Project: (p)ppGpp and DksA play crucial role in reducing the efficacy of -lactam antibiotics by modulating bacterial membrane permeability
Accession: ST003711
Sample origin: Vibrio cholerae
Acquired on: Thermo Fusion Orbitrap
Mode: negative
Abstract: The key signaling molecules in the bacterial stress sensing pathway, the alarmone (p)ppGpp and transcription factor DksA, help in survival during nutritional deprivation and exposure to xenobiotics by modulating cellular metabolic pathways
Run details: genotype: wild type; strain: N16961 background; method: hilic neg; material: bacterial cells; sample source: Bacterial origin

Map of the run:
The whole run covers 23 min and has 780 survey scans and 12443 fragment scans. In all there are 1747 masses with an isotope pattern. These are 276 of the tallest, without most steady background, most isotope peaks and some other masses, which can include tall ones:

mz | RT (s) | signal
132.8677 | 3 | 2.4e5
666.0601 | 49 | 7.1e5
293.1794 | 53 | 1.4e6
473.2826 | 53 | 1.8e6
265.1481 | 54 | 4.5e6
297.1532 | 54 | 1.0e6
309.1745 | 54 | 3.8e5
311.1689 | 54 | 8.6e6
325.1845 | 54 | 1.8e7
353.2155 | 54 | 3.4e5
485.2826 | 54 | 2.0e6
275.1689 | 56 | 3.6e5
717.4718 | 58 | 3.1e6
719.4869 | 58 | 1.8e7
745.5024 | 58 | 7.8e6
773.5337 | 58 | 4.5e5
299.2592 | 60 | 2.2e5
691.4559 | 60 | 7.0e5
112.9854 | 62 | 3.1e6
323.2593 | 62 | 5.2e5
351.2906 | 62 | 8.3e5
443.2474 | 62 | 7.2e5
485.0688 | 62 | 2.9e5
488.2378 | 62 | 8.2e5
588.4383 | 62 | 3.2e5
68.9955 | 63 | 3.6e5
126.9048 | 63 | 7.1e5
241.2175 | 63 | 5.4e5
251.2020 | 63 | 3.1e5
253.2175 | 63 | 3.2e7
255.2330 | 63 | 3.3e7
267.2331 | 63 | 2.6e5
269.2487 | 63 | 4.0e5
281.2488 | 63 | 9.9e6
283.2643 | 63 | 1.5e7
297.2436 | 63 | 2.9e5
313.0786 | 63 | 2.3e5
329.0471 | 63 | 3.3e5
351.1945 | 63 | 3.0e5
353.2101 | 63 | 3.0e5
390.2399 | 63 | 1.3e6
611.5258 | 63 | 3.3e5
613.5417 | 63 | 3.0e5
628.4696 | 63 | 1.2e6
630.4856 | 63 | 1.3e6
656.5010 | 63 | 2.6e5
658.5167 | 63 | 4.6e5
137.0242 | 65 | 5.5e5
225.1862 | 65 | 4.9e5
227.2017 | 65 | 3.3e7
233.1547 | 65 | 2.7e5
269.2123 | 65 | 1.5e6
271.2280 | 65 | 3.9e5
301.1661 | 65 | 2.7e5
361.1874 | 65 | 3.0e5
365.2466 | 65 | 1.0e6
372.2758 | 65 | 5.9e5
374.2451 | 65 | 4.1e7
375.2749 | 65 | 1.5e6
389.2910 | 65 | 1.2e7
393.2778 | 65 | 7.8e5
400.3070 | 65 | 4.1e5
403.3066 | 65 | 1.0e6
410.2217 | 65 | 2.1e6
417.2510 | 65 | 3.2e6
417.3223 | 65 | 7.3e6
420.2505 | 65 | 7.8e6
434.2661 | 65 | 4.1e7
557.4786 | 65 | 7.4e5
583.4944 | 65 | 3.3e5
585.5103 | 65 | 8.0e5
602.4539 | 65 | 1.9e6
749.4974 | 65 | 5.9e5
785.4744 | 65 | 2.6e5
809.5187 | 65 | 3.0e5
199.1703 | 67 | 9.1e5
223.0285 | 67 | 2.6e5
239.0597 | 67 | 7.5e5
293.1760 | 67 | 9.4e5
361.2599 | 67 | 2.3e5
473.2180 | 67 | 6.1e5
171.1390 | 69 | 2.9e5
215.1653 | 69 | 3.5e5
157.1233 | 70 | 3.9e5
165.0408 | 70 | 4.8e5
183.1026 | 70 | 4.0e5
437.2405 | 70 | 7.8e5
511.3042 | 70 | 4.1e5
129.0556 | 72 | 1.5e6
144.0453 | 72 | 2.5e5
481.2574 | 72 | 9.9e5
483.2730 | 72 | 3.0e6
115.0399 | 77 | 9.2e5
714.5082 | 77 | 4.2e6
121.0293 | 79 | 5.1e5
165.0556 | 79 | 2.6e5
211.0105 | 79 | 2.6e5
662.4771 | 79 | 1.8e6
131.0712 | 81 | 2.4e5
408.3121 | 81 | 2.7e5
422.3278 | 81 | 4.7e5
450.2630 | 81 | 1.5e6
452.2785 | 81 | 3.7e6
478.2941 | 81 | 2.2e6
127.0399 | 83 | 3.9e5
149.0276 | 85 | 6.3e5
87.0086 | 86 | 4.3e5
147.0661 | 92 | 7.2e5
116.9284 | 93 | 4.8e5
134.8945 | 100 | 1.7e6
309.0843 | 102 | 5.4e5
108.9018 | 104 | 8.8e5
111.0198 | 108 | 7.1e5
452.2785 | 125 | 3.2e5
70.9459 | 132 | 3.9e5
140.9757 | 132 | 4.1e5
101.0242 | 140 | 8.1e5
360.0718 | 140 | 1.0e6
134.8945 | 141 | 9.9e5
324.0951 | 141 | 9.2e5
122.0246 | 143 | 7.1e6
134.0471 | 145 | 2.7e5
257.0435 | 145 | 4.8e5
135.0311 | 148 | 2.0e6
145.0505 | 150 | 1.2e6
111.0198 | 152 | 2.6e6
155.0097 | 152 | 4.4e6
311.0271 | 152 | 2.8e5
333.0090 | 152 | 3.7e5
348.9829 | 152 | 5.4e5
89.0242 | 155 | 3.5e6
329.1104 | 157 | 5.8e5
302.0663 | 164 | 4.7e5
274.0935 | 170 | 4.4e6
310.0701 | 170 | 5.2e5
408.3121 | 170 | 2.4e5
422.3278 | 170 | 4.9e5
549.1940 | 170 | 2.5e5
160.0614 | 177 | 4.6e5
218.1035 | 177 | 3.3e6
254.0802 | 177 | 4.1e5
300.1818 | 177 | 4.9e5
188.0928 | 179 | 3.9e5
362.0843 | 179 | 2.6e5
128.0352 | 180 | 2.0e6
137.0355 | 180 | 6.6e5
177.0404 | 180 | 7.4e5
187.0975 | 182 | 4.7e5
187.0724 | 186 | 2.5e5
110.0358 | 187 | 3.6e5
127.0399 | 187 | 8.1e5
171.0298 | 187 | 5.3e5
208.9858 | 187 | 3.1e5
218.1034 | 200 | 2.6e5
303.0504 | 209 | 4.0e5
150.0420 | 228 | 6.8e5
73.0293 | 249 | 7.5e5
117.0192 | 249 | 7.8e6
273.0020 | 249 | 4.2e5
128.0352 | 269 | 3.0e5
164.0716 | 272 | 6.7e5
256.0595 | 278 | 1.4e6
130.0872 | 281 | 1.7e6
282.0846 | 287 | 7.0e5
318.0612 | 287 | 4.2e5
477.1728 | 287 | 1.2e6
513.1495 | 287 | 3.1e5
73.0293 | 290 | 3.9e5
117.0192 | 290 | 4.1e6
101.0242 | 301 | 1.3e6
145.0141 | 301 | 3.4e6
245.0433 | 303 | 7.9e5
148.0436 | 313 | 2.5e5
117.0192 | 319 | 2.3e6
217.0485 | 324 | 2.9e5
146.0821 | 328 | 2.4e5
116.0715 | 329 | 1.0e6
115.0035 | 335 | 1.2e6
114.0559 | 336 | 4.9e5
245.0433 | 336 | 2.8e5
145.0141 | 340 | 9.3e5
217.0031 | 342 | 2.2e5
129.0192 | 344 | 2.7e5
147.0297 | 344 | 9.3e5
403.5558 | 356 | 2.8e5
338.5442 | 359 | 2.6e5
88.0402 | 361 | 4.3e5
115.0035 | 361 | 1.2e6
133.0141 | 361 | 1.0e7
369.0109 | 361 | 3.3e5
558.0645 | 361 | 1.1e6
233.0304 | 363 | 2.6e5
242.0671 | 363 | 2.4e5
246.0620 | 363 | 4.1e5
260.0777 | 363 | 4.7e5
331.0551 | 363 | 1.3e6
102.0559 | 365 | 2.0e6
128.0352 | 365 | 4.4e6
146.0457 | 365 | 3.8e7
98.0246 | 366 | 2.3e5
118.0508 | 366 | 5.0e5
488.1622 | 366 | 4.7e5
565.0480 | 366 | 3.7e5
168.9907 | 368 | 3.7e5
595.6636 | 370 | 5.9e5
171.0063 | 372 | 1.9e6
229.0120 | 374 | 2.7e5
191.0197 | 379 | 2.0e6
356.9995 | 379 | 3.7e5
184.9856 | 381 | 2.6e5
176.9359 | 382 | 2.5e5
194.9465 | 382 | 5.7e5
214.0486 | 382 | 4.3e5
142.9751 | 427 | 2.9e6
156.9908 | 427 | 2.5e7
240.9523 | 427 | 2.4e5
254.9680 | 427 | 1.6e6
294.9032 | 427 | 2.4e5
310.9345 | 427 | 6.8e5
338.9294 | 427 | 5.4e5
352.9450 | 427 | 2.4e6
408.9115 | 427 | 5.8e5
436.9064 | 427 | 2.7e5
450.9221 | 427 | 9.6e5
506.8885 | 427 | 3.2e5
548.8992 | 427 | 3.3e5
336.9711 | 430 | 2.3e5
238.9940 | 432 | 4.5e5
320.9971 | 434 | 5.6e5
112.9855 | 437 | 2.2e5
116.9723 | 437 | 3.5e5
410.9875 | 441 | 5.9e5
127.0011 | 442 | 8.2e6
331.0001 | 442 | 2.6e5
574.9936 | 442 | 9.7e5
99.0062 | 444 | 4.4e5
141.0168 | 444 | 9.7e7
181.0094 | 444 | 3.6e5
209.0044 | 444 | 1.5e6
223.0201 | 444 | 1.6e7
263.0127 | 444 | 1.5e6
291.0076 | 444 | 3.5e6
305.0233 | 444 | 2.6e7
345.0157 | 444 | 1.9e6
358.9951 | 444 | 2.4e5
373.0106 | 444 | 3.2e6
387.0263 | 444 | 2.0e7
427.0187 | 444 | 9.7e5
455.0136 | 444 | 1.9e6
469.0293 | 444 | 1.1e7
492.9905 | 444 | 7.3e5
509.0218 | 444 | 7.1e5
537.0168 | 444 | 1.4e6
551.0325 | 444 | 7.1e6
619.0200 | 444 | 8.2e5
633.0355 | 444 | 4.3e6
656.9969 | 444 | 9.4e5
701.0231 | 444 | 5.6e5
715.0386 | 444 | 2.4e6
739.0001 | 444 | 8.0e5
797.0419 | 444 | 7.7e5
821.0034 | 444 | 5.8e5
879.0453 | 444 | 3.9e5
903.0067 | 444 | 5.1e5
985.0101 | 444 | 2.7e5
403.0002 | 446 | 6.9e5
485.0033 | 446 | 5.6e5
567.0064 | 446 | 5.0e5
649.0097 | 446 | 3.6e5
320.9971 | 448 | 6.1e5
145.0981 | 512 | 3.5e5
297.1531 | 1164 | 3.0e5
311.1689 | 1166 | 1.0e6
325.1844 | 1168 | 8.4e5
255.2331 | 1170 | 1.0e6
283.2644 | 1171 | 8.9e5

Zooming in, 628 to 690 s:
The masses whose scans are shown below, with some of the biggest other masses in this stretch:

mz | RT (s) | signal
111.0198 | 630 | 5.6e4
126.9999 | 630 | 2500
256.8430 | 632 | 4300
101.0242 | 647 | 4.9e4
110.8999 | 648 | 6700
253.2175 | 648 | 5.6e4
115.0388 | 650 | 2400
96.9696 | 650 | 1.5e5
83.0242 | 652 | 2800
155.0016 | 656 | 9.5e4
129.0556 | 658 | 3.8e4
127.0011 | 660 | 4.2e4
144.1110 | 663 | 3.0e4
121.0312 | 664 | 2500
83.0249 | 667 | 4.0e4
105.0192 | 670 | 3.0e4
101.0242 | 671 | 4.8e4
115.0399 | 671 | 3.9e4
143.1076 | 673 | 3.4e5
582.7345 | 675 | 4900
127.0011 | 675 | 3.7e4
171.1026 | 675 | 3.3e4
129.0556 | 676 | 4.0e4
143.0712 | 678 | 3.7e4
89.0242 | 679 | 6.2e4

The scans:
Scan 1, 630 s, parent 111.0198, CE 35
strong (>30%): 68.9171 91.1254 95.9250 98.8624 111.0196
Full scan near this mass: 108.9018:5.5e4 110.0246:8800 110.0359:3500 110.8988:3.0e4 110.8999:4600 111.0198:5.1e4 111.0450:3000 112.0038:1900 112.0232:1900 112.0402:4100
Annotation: Reads as inorganic or metal-containing ion. Estimated probability 0.65.

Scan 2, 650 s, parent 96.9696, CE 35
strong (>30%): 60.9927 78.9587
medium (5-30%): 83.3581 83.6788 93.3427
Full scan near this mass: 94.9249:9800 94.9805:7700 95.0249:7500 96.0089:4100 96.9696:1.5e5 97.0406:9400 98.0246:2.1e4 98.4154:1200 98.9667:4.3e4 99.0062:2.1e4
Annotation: Ion formula probably CH2ClO3-. A better scan would help confirm this. Estimated probability 0.71.
Possible structures (probability): chloromethanetriol, OC(O)(O)Cl as [M-H]- (18%) | Carbonic acid, O=C(O)O as [M+Cl]- (3%) | other (79%)
Assigned peaks: 78.9587 CClO2- (loss of H2O) | 60.9927 CHO3- (loss of HCl)

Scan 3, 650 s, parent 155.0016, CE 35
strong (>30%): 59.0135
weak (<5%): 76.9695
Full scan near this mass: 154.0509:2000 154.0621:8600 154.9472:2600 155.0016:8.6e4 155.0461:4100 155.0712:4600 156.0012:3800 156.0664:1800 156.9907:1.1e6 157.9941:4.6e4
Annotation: Ion formula probably C3H7O5S-. This spectrum alone may not be enough to confirm it. Estimated probability 0.79.
Possible structures for C3H8O5S [M-H]- (probability): LLQ, O=S(=O)(O)CC(O)CO (45%) | 2,2-dihydroxypropane-1-sulfonic acid, CC(O)(O)CS(=O)(=O)O (3%) | other (52%)
Assigned peaks: 59.0135 C2H3O2- (loss of CH4O3S)

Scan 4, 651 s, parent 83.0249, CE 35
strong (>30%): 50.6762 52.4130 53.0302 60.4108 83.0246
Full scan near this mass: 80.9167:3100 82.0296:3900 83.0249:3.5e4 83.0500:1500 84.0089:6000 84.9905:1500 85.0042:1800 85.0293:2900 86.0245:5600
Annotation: Ion formula probably C3H3N2O-. A better scan would help confirm this. Some main peaks are unassigned, so the spectrum may be mixed.

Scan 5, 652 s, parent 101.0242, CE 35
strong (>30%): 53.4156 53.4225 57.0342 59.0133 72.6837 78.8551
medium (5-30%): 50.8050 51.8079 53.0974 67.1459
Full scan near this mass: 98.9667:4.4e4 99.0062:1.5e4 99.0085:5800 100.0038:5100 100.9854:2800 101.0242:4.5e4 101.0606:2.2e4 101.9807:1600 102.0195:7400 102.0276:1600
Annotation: Ion formula probably C4H5O3-. Some main peaks are unassigned, so the spectrum may be mixed.

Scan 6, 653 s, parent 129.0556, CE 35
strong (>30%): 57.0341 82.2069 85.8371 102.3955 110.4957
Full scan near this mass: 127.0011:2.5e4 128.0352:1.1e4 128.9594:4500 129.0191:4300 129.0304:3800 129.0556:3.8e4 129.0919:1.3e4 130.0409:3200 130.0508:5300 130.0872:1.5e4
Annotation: The ion is C6H9O3-. A better scan would help confirm this. Some main peaks are unassigned, so the spectrum may be mixed.

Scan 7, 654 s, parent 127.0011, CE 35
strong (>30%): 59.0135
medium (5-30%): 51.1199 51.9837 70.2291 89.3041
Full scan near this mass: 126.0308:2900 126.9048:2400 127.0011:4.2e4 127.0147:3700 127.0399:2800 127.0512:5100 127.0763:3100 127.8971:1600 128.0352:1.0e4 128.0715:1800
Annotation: Ion formula probably C3H4NaO4-. This ion alone may not settle the call. Estimated probability 0.67.
Assigned peaks: 59.0135 C2H3O2- (loss of CHNaO2)

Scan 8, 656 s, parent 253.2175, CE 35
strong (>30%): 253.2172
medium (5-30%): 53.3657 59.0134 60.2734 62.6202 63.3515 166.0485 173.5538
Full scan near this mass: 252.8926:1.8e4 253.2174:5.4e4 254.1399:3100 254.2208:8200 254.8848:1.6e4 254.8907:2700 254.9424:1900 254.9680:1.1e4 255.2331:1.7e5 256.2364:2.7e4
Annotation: The ion is C16H29O2-. A better scan would help confirm this.

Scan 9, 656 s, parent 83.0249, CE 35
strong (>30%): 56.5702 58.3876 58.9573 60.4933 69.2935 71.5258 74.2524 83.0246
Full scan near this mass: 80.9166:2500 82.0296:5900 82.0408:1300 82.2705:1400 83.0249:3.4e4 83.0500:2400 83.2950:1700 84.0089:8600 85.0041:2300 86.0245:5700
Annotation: Ion formula probably C3H3N2O-. A better scan would help confirm this. Some main peaks are unassigned, so the spectrum may be mixed.

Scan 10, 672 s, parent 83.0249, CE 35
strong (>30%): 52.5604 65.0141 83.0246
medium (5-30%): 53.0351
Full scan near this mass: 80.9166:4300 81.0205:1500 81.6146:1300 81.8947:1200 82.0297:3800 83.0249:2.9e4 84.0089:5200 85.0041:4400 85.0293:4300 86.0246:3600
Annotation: Ion formula probably C3H3N2O-. A better scan would help confirm this.

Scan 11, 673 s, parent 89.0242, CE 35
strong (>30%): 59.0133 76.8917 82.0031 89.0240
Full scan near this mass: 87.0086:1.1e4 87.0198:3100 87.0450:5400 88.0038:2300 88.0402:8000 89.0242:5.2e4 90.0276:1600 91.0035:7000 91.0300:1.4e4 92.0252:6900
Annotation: Ion formula probably C3H5O3-. A better scan would help confirm this.

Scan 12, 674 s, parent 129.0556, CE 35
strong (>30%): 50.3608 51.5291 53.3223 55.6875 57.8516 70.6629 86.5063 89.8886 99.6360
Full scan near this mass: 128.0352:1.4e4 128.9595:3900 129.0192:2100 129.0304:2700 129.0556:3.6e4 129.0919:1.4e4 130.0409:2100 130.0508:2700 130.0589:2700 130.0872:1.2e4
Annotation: The ion is C6H9O3-. A better scan would help confirm this. Some main peaks are unassigned, so the spectrum may be mixed.

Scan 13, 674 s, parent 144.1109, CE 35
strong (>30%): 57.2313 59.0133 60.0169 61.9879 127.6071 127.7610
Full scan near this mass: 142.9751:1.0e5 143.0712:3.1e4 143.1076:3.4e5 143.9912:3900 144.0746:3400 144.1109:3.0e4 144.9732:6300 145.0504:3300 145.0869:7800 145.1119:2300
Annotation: The ion is C8H15O2-. The selected precursor is its M+1 isotope peak.

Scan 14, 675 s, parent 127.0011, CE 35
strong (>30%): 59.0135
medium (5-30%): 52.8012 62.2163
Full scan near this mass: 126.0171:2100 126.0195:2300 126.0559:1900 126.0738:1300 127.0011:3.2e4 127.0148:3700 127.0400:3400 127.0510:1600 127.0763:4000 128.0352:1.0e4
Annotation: The ion is C3H4NaO4-. This ion alone may not settle the call. Estimated probability 0.92.
Assigned peaks: 59.0135 C2H3O2- (loss of CHNaO2)

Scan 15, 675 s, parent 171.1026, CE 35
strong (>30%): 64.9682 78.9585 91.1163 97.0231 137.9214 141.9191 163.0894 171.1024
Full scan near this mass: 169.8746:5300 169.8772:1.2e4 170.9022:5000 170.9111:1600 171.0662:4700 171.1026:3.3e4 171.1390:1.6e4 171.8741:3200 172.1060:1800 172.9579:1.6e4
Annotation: Ion formula probably C9H15O3-. A better scan would help confirm this. Some main peaks are unassigned, so the spectrum may be mixed.

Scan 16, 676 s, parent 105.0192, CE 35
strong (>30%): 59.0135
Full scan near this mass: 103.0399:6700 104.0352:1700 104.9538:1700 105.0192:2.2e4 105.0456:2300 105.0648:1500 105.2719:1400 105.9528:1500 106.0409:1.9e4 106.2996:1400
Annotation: The ion is C3H5O4-. A better scan would help confirm this. Estimated probability 0.94.
Assigned peaks: 59.0135 C2H3O2- (loss of CH2O2)

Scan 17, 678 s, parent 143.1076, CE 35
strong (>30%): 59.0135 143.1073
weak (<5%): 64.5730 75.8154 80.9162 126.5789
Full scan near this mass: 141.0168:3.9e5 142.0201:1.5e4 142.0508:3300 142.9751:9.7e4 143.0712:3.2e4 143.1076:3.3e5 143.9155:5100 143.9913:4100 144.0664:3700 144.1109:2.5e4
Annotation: Likely formula C8H16O2 ([M-H]-, ion C8H15O2-). Estimated probability 0.85.
Possible structures for C8H16O2 [M-H]- (probability): octanoate, CCCCCCCC(=O)O (27%) | Hexyl acetate, CCCCCCOC(C)=O (6%) | other (67%)
Assigned peaks: 143.1073 C8H15O2- (precursor) | 59.0135 C2H3O2- (loss of C6H12)

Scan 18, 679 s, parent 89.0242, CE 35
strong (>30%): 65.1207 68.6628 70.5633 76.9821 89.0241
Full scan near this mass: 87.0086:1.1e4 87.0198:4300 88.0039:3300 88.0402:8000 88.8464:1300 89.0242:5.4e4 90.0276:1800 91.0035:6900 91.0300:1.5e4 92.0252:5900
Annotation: Ion formula probably C3H5O3-. A better scan would help confirm this. Some main peaks are unassigned, so the spectrum may be mixed.

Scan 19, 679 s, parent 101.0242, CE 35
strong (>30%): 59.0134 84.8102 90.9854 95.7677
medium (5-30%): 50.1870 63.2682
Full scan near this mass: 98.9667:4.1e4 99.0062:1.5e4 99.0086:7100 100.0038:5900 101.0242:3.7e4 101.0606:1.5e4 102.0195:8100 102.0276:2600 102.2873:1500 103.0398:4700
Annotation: The ion is C4H5O3-. A better scan would help confirm this. Some main peaks are unassigned, so the spectrum may be mixed.

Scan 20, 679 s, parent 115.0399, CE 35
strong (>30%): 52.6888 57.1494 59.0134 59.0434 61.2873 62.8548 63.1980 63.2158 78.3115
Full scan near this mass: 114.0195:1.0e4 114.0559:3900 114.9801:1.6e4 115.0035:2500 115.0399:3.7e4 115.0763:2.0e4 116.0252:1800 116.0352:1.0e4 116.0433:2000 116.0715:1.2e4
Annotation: The ion is C5H7O3-. A better scan would help confirm this. Some main peaks are unassigned, so the spectrum may be mixed. The spectrum may be mixed.

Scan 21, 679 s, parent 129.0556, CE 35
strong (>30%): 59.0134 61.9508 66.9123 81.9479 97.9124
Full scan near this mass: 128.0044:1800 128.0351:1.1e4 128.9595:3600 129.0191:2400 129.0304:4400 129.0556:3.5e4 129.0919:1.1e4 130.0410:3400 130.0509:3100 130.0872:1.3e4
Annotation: Ion formula probably C6H9O3-. Some main peaks are unassigned, so the spectrum may be mixed.

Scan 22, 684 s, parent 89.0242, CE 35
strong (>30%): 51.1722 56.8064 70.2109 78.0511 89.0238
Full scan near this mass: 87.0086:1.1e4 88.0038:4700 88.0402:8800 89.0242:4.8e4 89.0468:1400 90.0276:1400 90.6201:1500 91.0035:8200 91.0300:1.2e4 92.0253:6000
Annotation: Ion formula probably C3H5O3-. A better scan would help confirm this. Some main peaks are unassigned, so the spectrum may be mixed.

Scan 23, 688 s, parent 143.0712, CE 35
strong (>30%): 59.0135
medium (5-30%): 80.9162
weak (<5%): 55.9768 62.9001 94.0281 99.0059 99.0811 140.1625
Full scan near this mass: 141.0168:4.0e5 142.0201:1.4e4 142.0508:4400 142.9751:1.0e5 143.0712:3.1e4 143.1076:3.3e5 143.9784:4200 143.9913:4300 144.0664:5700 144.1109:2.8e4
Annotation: Likely formula C7H12O3 ([M-H]-, ion C7H11O3-). Estimated probability 0.70. The spectrum may be mixed.
Assigned peaks: 59.0135 C2H3O2- (loss of C5H8O)

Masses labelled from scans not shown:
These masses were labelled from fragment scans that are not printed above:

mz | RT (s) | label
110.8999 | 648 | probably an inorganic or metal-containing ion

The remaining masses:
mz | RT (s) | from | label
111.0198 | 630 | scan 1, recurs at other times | probably an inorganic or metal-containing ion (perhaps background, or a peak's tail)
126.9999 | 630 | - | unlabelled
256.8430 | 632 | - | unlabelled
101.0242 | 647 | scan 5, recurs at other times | tentatively C4H5O3- (the spectrum may be mixed) (perhaps background, or a peak's tail)
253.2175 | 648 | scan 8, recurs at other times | probably C16H29O2- (perhaps background, or a peak's tail)
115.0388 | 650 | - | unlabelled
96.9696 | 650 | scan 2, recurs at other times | tentatively CH2ClO3- (perhaps background, or a peak's tail)
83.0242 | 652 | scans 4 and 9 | tentatively C3H3N2O- (the spectrum may be mixed)
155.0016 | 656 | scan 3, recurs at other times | tentatively C3H7O5S- (perhaps background, or a peak's tail)
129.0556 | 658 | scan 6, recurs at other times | probably C6H9O3- (the spectrum may be mixed) (perhaps background, or a peak's tail)
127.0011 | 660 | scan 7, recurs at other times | tentatively C3H4NaO4- (perhaps background, or a peak's tail)
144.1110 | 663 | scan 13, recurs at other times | perhaps an isotope peak of C8H15O2- (perhaps background, or a peak's tail)
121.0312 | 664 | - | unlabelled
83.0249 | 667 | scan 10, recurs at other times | tentatively C3H3N2O- (perhaps background, or a peak's tail)
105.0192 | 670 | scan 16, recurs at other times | probably C3H5O4- (perhaps background, or a peak's tail)
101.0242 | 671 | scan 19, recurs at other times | probably C4H5O3- (the spectrum may be mixed) (perhaps background, or a peak's tail)
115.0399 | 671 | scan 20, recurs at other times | probably C5H7O3- (the spectrum may be mixed) (perhaps background, or a peak's tail)
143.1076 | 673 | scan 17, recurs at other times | probably C8H16O2 [M-H]- (perhaps background, or a peak's tail)
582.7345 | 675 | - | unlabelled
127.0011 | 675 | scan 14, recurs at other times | probably C3H4NaO4- (perhaps background, or a peak's tail)
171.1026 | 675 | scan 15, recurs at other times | tentatively C9H15O3- (the spectrum may be mixed) (perhaps background, or a peak's tail)
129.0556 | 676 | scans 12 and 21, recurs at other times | probably C6H9O3- (the spectrum may be mixed) (perhaps background, or a peak's tail)
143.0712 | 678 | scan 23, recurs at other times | probably C7H12O3 [M-H]- (the spectrum may be mixed) (perhaps background, or a peak's tail)
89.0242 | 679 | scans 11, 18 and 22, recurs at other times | tentatively C3H5O3- (perhaps background, or a peak's tail)